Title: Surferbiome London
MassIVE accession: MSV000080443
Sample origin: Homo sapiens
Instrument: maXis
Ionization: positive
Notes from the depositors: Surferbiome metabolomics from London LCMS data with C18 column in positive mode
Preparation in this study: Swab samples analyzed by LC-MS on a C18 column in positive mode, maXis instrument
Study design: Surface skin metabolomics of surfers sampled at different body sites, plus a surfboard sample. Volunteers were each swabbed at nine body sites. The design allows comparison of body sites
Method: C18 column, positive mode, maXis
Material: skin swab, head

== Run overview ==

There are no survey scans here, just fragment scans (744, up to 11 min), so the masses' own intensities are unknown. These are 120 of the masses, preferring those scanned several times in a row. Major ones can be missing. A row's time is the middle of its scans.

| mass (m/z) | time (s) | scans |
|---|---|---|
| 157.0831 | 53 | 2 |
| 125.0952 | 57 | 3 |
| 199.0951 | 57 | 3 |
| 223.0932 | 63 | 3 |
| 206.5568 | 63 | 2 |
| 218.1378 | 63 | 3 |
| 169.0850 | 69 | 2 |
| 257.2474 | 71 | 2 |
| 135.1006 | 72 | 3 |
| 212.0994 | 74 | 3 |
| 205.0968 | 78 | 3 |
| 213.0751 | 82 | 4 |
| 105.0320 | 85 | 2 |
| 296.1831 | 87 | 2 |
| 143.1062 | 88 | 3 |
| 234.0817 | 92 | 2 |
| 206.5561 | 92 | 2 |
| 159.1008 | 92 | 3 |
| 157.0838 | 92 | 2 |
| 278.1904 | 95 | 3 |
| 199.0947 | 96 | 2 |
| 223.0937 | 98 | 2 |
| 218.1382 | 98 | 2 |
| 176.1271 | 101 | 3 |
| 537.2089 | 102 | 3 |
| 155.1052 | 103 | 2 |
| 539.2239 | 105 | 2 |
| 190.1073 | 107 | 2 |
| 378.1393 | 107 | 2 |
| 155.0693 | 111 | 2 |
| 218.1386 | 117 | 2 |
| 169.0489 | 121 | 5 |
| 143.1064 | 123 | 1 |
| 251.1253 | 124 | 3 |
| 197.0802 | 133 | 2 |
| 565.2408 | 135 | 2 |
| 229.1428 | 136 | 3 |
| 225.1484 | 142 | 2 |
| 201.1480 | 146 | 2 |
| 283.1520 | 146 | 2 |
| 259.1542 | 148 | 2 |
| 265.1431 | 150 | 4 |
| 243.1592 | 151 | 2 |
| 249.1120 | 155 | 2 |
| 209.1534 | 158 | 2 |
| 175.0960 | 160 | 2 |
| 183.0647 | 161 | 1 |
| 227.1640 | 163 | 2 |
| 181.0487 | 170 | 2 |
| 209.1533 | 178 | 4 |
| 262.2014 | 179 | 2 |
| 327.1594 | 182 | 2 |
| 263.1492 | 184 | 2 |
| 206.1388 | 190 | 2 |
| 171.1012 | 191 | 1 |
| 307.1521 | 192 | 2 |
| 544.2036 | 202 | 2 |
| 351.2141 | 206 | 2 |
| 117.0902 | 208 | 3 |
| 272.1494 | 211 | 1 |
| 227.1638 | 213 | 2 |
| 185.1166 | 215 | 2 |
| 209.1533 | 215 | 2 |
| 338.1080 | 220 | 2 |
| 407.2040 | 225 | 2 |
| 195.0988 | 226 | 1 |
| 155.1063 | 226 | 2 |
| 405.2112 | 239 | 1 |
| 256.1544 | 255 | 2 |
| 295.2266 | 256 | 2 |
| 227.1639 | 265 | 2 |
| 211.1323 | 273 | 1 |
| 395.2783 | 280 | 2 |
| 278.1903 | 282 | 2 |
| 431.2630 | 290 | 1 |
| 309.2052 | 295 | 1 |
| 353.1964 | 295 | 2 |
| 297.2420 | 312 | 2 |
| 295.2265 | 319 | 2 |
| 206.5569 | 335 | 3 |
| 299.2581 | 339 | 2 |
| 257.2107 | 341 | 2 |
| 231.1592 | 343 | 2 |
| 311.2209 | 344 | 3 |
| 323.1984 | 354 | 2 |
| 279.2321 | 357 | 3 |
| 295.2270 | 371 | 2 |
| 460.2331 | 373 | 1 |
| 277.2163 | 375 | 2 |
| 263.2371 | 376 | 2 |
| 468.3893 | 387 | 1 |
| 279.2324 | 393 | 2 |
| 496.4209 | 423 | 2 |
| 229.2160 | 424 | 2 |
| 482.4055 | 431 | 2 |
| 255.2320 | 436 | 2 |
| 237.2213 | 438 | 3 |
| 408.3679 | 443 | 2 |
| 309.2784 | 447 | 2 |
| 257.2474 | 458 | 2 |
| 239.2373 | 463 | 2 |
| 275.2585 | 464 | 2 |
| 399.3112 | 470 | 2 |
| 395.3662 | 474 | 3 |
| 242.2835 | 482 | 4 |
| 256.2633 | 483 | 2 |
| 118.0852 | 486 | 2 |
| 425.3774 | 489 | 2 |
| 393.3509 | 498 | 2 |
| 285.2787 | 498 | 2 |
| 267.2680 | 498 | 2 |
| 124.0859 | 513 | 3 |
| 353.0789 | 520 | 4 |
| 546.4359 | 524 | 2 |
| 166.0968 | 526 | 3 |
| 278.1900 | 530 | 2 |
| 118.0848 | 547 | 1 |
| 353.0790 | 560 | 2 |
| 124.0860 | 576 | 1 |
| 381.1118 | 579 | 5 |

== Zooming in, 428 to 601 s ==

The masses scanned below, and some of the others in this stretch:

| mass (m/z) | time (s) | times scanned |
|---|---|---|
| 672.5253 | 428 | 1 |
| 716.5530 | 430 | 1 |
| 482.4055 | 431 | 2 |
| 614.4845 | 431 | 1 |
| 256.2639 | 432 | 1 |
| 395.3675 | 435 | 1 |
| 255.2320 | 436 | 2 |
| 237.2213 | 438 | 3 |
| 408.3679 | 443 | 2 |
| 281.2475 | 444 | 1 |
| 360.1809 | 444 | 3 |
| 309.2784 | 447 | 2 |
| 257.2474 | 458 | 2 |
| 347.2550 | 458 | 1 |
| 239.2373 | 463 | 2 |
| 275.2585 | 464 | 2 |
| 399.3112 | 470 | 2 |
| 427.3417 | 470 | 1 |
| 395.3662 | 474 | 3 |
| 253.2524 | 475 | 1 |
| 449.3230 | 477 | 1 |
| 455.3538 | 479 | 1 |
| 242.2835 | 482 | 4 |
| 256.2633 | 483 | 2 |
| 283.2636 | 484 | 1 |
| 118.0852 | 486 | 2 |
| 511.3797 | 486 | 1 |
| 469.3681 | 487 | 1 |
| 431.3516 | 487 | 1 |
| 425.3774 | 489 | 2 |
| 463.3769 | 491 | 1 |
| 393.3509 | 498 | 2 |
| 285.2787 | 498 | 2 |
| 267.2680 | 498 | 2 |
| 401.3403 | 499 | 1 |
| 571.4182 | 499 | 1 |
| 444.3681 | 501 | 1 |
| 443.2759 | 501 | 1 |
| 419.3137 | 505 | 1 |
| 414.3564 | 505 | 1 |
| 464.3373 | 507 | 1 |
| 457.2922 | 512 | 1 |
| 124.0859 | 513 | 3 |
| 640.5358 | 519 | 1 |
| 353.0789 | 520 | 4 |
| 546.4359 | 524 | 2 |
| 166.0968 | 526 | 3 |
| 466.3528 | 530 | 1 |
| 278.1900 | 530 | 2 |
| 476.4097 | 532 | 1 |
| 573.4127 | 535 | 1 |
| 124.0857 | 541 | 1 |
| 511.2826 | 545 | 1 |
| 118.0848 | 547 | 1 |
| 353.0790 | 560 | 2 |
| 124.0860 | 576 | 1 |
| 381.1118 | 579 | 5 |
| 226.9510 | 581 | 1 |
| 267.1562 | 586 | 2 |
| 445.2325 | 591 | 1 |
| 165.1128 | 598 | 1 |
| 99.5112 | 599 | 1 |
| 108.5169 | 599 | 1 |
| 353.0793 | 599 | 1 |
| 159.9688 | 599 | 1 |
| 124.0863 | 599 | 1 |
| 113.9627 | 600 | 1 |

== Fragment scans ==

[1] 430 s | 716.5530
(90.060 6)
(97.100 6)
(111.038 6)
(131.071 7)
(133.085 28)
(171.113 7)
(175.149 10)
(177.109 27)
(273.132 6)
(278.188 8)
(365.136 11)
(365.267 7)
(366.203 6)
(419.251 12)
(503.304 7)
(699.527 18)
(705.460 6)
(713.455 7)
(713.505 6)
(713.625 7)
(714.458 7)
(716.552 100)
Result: Tentative composition C36H78NO12+.

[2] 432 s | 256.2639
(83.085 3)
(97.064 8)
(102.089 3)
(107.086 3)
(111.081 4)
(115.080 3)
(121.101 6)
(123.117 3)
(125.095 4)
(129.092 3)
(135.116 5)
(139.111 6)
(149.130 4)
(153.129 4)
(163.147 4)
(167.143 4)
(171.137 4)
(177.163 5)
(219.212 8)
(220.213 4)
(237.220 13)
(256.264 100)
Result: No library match. Formula: undetermined. Fragments with one fitting formula: 83.085 C6H11+.

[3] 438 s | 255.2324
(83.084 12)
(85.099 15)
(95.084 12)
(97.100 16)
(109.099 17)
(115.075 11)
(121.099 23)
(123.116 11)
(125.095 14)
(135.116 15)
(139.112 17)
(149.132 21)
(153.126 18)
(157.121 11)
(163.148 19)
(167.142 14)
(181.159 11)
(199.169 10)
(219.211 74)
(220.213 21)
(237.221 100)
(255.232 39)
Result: The ion is C16H31O2+.
Assigned peaks:
255.232 precursor
237.221 C16H29O+
219.211 C16H27+
199.169 C12H23O2+
181.159 C12H21O+
167.142 C11H19O+
153.126 C10H17O+
139.112 C9H15O+
135.116 C10H15+
125.095 C8H13O+
123.116 C9H15+
115.075 C6H11O2+
97.100 C7H13+

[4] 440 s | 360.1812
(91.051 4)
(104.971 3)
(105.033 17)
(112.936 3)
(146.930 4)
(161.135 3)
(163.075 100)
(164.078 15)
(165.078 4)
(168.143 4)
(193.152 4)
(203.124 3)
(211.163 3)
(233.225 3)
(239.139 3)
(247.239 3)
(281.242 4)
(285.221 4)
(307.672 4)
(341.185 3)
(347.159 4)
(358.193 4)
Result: The ion is C20H26NO5+.
Assigned peaks:
163.075 C10H11O2+
105.033 C7H5O+

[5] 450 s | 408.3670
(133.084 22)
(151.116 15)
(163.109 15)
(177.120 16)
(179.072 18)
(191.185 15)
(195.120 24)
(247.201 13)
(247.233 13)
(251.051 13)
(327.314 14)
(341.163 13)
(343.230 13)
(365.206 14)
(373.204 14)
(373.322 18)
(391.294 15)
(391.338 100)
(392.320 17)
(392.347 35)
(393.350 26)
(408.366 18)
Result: Tentative composition C22H50NO5+. A better scan would help confirm this. Much of the strong signal is not assigned to this ion.

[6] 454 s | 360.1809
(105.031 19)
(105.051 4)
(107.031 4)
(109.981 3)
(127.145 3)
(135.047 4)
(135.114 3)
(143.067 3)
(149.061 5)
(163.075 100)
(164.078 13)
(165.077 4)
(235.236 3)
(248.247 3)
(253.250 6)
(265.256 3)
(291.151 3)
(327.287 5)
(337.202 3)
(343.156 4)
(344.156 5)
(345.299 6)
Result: The ion is C20H26NO5+.
Assigned peaks:
163.075 C10H11O2+

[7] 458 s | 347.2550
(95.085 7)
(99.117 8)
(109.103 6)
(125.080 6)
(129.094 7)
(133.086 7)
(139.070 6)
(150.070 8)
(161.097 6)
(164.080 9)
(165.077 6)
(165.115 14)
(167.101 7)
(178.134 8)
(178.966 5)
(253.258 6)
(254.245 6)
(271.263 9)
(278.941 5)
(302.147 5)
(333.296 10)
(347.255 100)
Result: Tentative composition C20H36NaO3+. Another ion of the same compound would help confirm this.

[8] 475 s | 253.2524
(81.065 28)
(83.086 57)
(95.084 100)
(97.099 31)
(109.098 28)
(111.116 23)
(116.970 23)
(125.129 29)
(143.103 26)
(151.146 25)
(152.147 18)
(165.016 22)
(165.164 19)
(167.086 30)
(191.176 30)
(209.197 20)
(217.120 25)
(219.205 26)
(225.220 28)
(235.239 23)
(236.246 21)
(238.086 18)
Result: Tentative composition C17H33O+. Much of the strong signal is not assigned to this ion.

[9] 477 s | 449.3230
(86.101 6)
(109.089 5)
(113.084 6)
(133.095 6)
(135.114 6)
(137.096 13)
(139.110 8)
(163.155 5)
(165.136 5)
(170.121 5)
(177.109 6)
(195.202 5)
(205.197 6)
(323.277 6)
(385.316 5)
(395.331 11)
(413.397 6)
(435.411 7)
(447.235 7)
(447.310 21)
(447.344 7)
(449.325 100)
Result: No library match. Formula: undetermined. Fragments with one fitting formula: 163.155 C6H19N4O+, 137.096 C9H13O+.

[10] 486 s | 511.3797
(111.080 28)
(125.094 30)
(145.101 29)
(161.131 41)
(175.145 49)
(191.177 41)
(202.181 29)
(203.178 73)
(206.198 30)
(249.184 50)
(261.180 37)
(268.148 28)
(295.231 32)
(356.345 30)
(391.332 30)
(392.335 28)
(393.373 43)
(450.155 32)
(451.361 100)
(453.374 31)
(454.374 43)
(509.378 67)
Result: Tentative composition C33H51O4+. Much of the strong signal is not assigned to this ion.

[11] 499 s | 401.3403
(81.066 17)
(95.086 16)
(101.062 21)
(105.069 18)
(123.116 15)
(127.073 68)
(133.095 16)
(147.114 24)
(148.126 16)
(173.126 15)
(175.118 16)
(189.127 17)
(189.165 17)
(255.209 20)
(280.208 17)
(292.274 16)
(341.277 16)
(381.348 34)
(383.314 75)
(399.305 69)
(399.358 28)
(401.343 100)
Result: Tentative composition C27H45O2+. A better scan would help confirm this. Much of the strong signal is not assigned to this ion.

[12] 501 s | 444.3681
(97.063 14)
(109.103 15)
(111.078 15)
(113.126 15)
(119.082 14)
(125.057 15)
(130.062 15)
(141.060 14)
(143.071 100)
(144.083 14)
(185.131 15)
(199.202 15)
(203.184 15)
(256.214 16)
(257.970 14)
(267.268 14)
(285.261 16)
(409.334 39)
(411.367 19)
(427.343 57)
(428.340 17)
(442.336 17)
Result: Tentative composition C25H50NO5+.

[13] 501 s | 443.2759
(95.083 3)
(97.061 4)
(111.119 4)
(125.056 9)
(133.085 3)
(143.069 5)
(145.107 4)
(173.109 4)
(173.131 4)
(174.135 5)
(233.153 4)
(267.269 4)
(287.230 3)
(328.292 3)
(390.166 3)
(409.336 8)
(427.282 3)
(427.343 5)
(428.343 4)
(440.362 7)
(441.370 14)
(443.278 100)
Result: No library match. Formula: undetermined. Fragments with one fitting formula: 173.131 C13H17+, 145.107 C5H13N4O+.

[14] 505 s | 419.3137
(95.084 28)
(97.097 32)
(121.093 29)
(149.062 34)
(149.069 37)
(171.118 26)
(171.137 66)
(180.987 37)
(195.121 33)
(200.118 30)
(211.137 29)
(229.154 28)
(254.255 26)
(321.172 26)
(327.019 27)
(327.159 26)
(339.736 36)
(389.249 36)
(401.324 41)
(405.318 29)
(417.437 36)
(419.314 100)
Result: Tentative composition C24H44NaO4+. Another ion of the same compound would help confirm this. Much of the strong signal is not assigned to this ion.

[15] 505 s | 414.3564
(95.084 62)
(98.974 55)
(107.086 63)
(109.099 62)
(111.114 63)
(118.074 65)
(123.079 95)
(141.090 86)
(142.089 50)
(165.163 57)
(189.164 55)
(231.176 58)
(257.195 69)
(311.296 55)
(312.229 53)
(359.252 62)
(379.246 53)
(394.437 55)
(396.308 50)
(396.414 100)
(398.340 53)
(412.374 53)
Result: Tentative composition C24H48NO4+. A better scan would help confirm this.

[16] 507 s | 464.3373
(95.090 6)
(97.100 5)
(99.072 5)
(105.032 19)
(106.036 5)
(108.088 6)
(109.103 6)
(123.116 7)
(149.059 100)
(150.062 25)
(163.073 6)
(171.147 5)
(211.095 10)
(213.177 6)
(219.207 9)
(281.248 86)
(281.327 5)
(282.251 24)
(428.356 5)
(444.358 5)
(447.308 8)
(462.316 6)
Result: Tentative composition C27H46NO5+. A better scan would help confirm this.
Assigned peaks:
447.308 C27H43O5+
281.248 C18H33O2+
211.095 C11H15O4+
149.059 C9H9O2+
123.116 C9H15+
105.032 C7H5O+
97.100 C7H13+

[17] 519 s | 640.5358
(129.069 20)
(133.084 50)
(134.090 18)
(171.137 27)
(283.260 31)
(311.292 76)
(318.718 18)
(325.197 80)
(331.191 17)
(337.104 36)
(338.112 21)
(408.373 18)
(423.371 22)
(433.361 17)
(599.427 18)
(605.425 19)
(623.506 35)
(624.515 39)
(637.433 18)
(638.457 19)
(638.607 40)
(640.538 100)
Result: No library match. Formula: undetermined. Neutral losses: NH3 to 623.506. Fragments with one fitting formula: 129.069 C10H9+.

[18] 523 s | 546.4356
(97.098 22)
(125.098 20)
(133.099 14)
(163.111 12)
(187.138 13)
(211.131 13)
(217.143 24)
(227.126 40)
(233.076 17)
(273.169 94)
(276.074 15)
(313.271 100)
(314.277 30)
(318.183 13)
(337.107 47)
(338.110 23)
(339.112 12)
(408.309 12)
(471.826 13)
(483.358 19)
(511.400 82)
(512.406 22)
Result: Tentative composition C30H60NO7+.

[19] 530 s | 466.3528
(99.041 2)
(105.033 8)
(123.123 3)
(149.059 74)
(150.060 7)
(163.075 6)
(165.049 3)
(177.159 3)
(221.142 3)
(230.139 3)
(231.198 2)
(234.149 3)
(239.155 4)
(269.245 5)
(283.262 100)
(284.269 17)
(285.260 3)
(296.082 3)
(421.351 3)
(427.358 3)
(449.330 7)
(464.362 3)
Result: Likely 2-(2-hexadecanoyloxyethoxy)ethyl benzoate, CCCCCCCCCCCCCCCC(=O)OCCOCCOC(=O)c1ccccc1 or a close isomer (C27H44O5, [M+NH4]+). Likely class: Benzene and substituted derivatives.
Assigned peaks:
283.262 C18H35O2+
163.075 C10H11O2+
149.059 C9H9O2+
105.033 C7H5O+

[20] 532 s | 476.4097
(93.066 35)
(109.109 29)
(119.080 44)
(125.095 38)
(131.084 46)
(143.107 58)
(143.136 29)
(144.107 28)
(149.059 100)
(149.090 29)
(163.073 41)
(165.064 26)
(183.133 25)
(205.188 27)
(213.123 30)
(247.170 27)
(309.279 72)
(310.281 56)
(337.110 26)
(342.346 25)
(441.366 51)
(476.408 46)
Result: Tentative composition C30H54NO3+. Much of the strong signal is not assigned to this ion.

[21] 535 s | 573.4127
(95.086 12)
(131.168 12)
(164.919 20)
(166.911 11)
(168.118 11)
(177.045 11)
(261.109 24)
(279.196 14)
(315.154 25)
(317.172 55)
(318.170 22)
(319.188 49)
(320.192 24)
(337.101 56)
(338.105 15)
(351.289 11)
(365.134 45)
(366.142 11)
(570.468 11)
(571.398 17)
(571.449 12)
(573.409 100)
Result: Tentative composition C33H58NaO6+. A better scan would help confirm this.

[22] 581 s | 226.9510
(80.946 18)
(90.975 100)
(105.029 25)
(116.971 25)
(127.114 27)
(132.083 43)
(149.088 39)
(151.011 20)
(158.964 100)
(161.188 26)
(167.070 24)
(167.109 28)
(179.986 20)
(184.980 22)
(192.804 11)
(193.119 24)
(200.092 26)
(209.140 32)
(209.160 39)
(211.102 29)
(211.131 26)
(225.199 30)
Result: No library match. Formula: undetermined.

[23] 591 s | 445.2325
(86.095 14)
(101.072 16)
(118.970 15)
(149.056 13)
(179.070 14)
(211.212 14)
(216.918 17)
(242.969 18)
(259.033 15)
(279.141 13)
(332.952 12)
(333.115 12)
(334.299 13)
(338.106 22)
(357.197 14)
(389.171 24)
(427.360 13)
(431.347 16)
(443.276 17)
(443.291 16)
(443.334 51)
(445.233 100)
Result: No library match. Formula: undetermined. Fragments with one fitting formula: 101.072 C4H9N2O+, 86.095 C5H12N+. Often a marker: 86.095 (leucine or isoleucine immonium); isomers are possible.

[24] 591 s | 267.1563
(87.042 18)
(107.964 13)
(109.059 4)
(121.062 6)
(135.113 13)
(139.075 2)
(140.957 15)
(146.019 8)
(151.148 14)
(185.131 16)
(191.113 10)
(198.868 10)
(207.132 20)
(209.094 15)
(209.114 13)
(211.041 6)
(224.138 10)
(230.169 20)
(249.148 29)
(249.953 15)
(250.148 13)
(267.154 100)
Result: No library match. Formula: undetermined. Neutral losses: C5H8O4 to 135.113. Fragments with one fitting formula: 151.148 C11H19+.

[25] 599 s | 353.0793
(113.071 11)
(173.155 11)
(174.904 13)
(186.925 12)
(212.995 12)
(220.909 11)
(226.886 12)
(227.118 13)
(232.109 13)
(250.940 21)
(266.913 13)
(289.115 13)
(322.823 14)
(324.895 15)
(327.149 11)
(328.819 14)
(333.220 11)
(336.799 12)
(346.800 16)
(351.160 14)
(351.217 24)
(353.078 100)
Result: Tentative composition C18H18KO5+. Another ion of the same compound would help confirm this. Much of the strong signal is not assigned to this ion.

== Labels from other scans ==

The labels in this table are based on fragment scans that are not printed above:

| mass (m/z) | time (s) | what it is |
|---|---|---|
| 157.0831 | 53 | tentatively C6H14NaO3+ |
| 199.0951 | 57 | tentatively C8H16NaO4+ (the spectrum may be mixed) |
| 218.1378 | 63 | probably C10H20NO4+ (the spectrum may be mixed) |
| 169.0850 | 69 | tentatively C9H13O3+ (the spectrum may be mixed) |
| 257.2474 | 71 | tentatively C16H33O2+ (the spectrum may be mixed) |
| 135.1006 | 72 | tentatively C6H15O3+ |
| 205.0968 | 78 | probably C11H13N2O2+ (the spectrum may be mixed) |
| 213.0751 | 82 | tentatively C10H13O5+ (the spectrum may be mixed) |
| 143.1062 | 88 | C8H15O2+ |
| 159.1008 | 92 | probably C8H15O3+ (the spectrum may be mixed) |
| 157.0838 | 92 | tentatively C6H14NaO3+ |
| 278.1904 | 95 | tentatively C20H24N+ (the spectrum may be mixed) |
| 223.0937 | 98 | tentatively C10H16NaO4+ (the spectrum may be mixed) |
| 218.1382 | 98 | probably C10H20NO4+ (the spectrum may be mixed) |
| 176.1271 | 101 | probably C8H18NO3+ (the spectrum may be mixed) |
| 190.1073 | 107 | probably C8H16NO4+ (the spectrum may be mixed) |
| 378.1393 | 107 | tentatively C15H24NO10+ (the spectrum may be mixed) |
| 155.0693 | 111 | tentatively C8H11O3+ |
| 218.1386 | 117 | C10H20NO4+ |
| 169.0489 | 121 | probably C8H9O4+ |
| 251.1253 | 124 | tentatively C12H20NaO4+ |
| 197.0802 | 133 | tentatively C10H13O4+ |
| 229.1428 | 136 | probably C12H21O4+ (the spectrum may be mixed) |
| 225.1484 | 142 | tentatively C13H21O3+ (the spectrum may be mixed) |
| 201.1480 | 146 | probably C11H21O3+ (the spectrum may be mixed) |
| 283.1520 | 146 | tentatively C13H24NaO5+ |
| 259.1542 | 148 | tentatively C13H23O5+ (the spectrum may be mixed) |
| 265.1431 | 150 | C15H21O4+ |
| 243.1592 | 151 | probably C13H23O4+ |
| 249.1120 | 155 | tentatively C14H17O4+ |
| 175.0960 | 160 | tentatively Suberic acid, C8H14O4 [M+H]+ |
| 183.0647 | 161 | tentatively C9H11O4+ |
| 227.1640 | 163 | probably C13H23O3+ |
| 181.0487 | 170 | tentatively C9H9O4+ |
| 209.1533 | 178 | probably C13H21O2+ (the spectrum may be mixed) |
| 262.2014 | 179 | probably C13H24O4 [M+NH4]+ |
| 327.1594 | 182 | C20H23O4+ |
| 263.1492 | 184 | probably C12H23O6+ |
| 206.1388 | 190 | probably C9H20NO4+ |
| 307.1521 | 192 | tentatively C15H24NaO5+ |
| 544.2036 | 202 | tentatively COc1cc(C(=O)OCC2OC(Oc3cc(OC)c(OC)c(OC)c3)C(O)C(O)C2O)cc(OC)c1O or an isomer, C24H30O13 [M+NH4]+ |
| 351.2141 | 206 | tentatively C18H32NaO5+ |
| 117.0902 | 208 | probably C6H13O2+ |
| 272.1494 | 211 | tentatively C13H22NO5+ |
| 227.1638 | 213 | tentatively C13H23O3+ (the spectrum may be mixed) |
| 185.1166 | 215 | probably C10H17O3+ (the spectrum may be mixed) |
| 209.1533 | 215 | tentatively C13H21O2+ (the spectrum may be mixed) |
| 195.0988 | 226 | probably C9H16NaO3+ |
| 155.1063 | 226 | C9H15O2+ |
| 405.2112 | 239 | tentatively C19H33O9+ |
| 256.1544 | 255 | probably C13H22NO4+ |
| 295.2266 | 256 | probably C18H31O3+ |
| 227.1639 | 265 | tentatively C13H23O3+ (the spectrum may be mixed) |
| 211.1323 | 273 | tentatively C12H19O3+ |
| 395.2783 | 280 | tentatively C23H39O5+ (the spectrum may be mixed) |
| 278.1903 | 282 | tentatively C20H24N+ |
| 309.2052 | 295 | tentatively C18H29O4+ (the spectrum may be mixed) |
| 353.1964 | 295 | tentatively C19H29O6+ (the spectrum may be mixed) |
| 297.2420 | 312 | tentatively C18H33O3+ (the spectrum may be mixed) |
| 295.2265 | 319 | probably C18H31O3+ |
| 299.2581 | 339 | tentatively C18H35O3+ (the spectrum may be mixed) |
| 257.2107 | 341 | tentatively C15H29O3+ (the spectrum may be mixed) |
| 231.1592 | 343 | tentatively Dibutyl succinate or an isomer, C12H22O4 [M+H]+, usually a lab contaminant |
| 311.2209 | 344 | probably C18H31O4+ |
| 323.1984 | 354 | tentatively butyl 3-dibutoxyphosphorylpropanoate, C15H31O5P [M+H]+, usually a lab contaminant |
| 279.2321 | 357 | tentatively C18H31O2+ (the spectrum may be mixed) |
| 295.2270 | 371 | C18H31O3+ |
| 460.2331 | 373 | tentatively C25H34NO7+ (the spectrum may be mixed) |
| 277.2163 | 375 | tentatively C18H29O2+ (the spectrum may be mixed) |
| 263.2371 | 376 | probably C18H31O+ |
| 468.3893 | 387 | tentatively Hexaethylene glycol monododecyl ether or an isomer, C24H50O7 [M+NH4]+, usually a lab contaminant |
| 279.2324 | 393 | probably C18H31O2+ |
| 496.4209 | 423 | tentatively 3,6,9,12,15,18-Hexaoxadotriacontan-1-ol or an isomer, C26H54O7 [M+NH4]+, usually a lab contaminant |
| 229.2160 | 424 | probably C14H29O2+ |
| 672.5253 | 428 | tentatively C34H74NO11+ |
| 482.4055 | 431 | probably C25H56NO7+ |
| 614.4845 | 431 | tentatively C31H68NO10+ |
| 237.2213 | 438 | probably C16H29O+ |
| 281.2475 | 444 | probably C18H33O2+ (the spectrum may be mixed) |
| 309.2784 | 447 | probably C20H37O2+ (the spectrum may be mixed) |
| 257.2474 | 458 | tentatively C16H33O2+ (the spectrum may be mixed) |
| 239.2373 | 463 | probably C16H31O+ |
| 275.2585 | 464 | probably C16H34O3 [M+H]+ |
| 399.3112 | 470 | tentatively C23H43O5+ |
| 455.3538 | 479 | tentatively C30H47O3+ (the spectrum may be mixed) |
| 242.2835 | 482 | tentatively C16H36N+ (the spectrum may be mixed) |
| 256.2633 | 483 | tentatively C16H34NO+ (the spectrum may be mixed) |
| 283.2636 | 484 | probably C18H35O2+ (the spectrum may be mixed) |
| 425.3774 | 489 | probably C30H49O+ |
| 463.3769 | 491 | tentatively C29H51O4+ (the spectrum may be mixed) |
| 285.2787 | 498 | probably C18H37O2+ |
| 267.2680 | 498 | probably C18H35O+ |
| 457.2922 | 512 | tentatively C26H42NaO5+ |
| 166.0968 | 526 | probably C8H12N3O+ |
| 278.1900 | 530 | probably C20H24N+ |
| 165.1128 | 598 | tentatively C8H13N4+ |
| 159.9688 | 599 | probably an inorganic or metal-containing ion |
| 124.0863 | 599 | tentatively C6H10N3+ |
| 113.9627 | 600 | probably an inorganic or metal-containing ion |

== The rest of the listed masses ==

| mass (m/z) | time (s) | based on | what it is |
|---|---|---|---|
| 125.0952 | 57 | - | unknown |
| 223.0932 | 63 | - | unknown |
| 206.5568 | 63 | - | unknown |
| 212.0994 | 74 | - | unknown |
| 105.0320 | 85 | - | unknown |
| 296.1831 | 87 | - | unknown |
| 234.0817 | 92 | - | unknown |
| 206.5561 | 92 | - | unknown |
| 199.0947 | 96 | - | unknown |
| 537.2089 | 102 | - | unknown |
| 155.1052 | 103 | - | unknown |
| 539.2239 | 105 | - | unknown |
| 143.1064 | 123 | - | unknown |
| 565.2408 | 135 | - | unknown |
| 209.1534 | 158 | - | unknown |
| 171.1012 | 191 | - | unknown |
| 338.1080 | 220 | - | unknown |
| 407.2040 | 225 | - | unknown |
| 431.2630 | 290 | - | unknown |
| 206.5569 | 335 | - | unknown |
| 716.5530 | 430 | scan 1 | tentatively C36H78NO12+ |
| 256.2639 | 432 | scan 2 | unknown |
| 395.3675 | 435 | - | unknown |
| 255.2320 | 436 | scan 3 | C16H31O2+ |
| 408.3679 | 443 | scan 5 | tentatively C22H50NO5+ (the spectrum may be mixed) |
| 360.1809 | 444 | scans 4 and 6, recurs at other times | C20H26NO5+ (perhaps background, or a peak's tail) |
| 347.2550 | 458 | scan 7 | tentatively C20H36NaO3+ |
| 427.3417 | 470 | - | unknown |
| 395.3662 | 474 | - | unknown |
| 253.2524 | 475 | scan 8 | tentatively C17H33O+ (the spectrum may be mixed) |
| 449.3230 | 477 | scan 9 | unknown |
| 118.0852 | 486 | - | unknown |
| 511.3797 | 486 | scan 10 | tentatively C33H51O4+ (the spectrum may be mixed) |
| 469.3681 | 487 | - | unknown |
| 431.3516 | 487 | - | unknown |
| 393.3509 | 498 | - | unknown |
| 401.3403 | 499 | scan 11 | tentatively C27H45O2+ (the spectrum may be mixed) |
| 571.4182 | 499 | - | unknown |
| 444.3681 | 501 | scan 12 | tentatively C25H50NO5+ |
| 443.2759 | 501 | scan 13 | unknown |
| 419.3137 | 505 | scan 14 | tentatively C24H44NaO4+ (the spectrum may be mixed) |
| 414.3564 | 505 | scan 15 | tentatively C24H48NO4+ |
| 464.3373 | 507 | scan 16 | tentatively C27H46NO5+ |
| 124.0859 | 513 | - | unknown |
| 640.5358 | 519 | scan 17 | unknown |
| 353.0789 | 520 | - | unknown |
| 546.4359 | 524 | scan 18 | tentatively C30H60NO7+ |
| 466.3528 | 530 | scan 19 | likely 2-(2-hexadecanoyloxyethoxy)ethyl benzoate or an isomer, C27H44O5 [M+NH4]+, usually a lab contaminant |
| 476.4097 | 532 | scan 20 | tentatively C30H54NO3+ (the spectrum may be mixed) |
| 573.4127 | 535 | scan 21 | tentatively C33H58NaO6+ |
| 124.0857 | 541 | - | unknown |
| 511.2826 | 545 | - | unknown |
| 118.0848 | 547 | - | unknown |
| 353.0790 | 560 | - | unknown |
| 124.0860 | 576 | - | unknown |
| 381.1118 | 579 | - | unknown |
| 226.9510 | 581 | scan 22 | unknown |
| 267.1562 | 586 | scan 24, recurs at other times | unknown (perhaps background, or a peak's tail) |
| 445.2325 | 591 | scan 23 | unknown |
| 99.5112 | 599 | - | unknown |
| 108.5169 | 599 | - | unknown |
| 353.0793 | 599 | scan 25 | tentatively C18H18KO5+ (the spectrum may be mixed) |